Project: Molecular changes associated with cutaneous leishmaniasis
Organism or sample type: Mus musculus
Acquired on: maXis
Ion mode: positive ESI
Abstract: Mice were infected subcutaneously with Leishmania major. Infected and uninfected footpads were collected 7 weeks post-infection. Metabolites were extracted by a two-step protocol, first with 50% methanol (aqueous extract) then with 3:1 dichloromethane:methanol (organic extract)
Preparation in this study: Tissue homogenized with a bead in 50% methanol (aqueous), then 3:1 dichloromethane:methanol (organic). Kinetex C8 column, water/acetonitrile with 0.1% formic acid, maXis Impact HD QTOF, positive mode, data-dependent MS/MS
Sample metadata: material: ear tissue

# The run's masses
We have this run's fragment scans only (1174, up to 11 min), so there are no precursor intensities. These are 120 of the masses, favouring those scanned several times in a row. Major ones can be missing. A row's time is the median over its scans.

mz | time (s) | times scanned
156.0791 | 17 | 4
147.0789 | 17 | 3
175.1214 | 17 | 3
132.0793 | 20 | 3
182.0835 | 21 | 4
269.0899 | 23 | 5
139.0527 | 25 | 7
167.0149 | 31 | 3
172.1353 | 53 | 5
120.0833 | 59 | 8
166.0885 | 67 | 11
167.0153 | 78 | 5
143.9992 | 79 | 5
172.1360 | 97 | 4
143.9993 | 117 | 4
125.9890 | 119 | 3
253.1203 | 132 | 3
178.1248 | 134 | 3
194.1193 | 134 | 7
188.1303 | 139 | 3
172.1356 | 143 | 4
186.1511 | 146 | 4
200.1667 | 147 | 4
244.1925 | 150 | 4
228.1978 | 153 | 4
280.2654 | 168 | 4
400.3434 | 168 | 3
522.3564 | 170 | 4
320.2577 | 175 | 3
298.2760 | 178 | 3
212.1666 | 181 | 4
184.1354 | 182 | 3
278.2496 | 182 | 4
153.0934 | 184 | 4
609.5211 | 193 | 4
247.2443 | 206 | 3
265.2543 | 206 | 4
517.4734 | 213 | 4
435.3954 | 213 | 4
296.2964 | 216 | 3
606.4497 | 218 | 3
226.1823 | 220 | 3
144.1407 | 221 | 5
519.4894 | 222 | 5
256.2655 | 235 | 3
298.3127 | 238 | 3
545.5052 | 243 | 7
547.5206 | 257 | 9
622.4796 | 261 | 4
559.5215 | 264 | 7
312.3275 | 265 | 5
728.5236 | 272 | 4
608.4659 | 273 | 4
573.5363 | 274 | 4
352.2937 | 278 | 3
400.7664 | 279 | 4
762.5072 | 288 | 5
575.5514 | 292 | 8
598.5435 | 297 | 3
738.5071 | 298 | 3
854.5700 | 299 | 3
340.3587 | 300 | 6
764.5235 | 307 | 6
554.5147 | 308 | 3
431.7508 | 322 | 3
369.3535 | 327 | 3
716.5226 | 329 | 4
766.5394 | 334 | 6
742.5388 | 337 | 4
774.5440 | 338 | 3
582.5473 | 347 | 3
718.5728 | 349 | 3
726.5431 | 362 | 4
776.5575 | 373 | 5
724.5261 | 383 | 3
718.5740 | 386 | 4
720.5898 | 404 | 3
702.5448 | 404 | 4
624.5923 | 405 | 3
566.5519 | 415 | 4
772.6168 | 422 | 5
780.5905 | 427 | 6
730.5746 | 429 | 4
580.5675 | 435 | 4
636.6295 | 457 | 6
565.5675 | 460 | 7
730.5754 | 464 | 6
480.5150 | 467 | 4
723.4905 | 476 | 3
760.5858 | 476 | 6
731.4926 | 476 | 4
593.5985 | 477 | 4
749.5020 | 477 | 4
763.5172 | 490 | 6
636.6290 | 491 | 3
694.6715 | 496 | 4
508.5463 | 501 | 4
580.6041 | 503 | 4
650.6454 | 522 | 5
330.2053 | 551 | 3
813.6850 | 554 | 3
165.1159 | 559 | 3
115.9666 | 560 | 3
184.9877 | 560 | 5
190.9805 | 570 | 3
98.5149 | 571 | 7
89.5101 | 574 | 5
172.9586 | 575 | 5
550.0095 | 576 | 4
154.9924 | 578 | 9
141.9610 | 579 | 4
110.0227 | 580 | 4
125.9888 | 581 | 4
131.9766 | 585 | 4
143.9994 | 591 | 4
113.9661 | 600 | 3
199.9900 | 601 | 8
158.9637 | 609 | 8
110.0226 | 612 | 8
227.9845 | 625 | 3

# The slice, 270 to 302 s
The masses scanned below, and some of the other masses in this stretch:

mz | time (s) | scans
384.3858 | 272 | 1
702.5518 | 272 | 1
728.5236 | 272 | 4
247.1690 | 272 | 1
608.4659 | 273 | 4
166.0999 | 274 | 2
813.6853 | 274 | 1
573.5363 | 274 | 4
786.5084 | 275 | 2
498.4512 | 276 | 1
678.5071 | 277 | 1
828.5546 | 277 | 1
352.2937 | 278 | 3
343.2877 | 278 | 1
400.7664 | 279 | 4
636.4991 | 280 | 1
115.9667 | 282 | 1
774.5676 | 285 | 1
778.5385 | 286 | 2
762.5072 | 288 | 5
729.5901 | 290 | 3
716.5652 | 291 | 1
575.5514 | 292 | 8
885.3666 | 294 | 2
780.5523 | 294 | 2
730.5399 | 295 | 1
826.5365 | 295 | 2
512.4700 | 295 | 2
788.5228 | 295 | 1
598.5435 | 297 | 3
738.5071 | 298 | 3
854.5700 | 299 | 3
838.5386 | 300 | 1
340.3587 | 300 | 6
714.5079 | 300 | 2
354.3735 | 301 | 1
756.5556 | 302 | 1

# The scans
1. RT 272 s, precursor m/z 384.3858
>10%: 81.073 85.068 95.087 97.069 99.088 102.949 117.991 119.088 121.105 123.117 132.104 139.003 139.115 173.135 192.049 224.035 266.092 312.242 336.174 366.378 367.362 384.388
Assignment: Ion formula probably C24H50NO2+. Some main peaks are unassigned, so the spectrum may be mixed.

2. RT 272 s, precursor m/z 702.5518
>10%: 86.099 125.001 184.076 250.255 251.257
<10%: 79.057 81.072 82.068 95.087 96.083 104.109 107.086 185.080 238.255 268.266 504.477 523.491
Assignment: Ranked ion formulas (unconfirmed): C39H76NO9+, score 0.81. Top candidate: [M+H]+ of C39H75NO9. Under C39H76NO9+: peaks explained: 268.266 C17H34NO+, 250.255 C17H32N+, 238.255 C16H32N+, 184.076 C12H10NO+.

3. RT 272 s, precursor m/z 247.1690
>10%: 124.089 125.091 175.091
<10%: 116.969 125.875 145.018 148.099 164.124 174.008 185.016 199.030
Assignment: Ion formula probably C16H23O2+. This scan alone may not settle the call. Estimated probability 0.81.

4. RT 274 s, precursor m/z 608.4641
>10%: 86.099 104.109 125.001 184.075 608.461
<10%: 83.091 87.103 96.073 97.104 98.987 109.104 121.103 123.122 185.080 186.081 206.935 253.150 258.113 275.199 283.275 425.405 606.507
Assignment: Likely the lipid LPC 24:0 (C32H66NO7P, [M+H]+). Estimated probability 0.79.
Assigned peaks:
- 608.461: C32H67NO7P+ precursor
- 125.001: C2H6O4P+

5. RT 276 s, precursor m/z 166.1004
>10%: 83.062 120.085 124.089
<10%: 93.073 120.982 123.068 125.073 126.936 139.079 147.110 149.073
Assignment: Mass differences fit C2H2O to 124.089. By mass alone: 83.062 C4H7N2+.

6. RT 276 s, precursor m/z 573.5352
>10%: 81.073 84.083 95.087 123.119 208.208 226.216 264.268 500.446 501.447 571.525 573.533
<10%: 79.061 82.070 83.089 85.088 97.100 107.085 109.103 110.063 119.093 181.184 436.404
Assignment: By mass alone: 109.103 C8H13+, 97.100 C7H13+, 95.087 C7H11+.

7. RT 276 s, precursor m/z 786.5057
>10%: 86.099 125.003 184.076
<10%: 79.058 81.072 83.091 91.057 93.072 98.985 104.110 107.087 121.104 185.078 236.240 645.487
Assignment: Ion formula probably C45H73NO8P+. Estimated probability 0.72. Class: Glycerophospholipids.
Assigned peaks:
- 236.240: C16H30N+

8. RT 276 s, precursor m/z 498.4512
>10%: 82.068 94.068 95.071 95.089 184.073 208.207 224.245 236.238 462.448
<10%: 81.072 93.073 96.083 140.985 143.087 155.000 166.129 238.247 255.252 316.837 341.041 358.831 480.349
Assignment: Ion formula probably C30H60NO4+. Estimated probability 0.89.
Assigned peaks:
- 236.238: C16H30N+
- 208.207: C14H26N+
- 143.087: C11H11+

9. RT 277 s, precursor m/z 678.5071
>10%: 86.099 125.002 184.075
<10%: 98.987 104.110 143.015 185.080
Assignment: Fragments are those of a phosphatidylcholine. Mass fits PC 28:0, C36H72NO8P, as [M+H]+. Sum composition; the individual chains are not resolved.

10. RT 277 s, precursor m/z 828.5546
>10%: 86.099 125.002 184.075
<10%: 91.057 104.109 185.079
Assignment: PC 40:9, C48H78NO8P, [M+H]+; phosphatidylcholine by its class-specific fragments. Only the total of carbons and double bonds is known.

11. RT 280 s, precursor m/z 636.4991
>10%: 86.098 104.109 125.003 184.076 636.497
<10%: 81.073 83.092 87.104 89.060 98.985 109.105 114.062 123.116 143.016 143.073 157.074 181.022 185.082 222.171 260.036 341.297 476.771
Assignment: A weak lead: LPC 26:0, C34H70NO7P, [M+H]+. Estimated probability 0.54.
Assigned peaks:
- 636.497: C34H71NO7P+ precursor
- 184.076: C12H10NO+
- 98.985: H4O4P+

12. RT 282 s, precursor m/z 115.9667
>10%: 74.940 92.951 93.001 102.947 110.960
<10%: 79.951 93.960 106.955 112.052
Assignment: Reads as inorganic or metal-containing ion. Estimated probability 0.80.

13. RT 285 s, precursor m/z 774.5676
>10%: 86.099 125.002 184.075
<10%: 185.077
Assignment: The ion is C42H81NO9P+. Estimated probability 0.95. Class: Glycerophospholipids.

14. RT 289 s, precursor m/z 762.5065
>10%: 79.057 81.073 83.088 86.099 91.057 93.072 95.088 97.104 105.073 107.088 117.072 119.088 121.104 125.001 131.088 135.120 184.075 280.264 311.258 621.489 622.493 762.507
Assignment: The ion is C43H73NO8P+. Some main peaks are unassigned, so the spectrum may be mixed.

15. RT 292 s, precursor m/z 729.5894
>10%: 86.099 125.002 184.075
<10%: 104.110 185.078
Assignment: SM 36:2;O2, C41H81N2O6P, [M+H]+; sphingomyelin by its class-specific fragments.

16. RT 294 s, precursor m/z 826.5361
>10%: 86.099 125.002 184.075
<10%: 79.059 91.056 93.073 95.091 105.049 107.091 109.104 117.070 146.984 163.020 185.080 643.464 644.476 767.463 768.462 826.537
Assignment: The ion is C46H78NNaO8P+. Another ion of the same compound would help confirm this. Estimated probability 0.94.
Assigned peaks:
- 826.537: C46H78NNaO8P+ precursor
- 767.463: C43H69NaO8P+ (loss of C3H9N)
- 146.984: C4H4O4P+

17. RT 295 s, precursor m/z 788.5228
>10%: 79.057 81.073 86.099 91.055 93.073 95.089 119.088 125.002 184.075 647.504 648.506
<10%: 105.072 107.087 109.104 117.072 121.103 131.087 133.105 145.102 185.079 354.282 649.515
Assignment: The ion is C45H75NO8P+. Estimated probability 1.00.
Assigned peaks:
- 647.504: C43H67O4+
- 117.072: C9H9+
- 91.055: C7H7+

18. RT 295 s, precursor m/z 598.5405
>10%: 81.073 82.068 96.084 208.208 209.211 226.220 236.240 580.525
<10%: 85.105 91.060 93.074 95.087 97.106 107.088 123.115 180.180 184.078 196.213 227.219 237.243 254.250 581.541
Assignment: A weak lead: Cer 36:1;O4, C36H71NO5, [M+H]+.

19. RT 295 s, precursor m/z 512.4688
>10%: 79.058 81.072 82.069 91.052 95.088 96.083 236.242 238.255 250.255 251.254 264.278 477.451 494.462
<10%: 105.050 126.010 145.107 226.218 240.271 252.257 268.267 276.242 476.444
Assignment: Ion formula probably C31H62NO4+. Estimated probability 0.83.
Assigned peaks:
- 494.462: C31H60NO3+ (loss of H2O)
- 476.444: C31H58NO2+ (loss of 2 H2O)
- 250.255: C17H32N+
- 240.271: C16H34N+
- 238.255: C16H32N+
- 226.218: C14H28NO+
- 81.072: C6H9+

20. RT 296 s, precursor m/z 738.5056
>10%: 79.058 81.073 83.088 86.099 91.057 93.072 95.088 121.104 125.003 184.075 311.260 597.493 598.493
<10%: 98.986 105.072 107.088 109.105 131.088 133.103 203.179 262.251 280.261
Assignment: The ion is C41H73NO8P+. Estimated probability 0.96. Class: Glycerophospholipids.
Assigned peaks:
- 597.493: C39H65O4+
- 311.260: C19H35O3+
- 262.251: C18H32N+
- 203.179: C15H23+
- 133.103: C10H13+

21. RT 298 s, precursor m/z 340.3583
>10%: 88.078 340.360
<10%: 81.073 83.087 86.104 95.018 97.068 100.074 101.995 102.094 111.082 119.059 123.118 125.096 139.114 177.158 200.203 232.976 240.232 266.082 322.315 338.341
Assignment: Ion formula probably C22H46NO+. This scan alone may not settle the call.

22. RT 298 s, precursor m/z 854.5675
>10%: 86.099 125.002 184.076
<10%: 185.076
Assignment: phosphatidylcholine; PC 42:10; C50H80NO8P; [M+H]+.

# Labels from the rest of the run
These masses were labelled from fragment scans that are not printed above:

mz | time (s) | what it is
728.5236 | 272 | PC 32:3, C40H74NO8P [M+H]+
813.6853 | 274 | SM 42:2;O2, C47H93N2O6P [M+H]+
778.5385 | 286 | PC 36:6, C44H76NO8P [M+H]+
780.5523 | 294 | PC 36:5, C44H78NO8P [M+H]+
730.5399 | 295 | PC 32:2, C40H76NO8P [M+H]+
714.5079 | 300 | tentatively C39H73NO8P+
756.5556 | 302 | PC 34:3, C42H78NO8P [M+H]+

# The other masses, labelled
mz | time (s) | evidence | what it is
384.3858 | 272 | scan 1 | tentatively C24H50NO2+ (the spectrum may be mixed)
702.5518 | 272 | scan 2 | unlabelled
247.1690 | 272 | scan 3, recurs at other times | tentatively C16H23O2+ (perhaps background, or a peak's tail)
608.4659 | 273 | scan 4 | likely LPC 24:0, C32H66NO7P [M+H]+
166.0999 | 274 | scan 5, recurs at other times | unlabelled (perhaps background, or a peak's tail)
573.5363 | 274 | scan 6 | unlabelled
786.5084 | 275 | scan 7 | tentatively C45H73NO8P+
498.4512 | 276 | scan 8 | tentatively C30H60NO4+
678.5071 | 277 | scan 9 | PC 28:0, C36H72NO8P [M+H]+
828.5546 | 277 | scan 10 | PC 40:9, C48H78NO8P [M+H]+
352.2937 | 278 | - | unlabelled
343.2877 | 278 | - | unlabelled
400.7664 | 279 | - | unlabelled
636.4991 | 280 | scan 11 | tentatively LPC 26:0, C34H70NO7P [M+H]+
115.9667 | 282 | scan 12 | probably an inorganic or metal-containing ion
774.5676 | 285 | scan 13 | C42H81NO9P+
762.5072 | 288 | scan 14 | probably C43H73NO8P+ (the spectrum may be mixed)
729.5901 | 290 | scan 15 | SM 36:2;O2, C41H81N2O6P [M+H]+
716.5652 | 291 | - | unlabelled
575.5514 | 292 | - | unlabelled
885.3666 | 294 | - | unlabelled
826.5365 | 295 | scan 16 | probably C46H78NNaO8P+
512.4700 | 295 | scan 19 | tentatively C31H62NO4+
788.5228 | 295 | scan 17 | C45H75NO8P+
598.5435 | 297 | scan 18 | tentatively Cer 36:1;O4, C36H71NO5 [M+H]+
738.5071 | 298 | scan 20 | C41H73NO8P+
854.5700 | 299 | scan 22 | PC 42:10, C50H80NO8P [M+H]+
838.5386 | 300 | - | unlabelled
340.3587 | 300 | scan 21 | tentatively C22H46NO+
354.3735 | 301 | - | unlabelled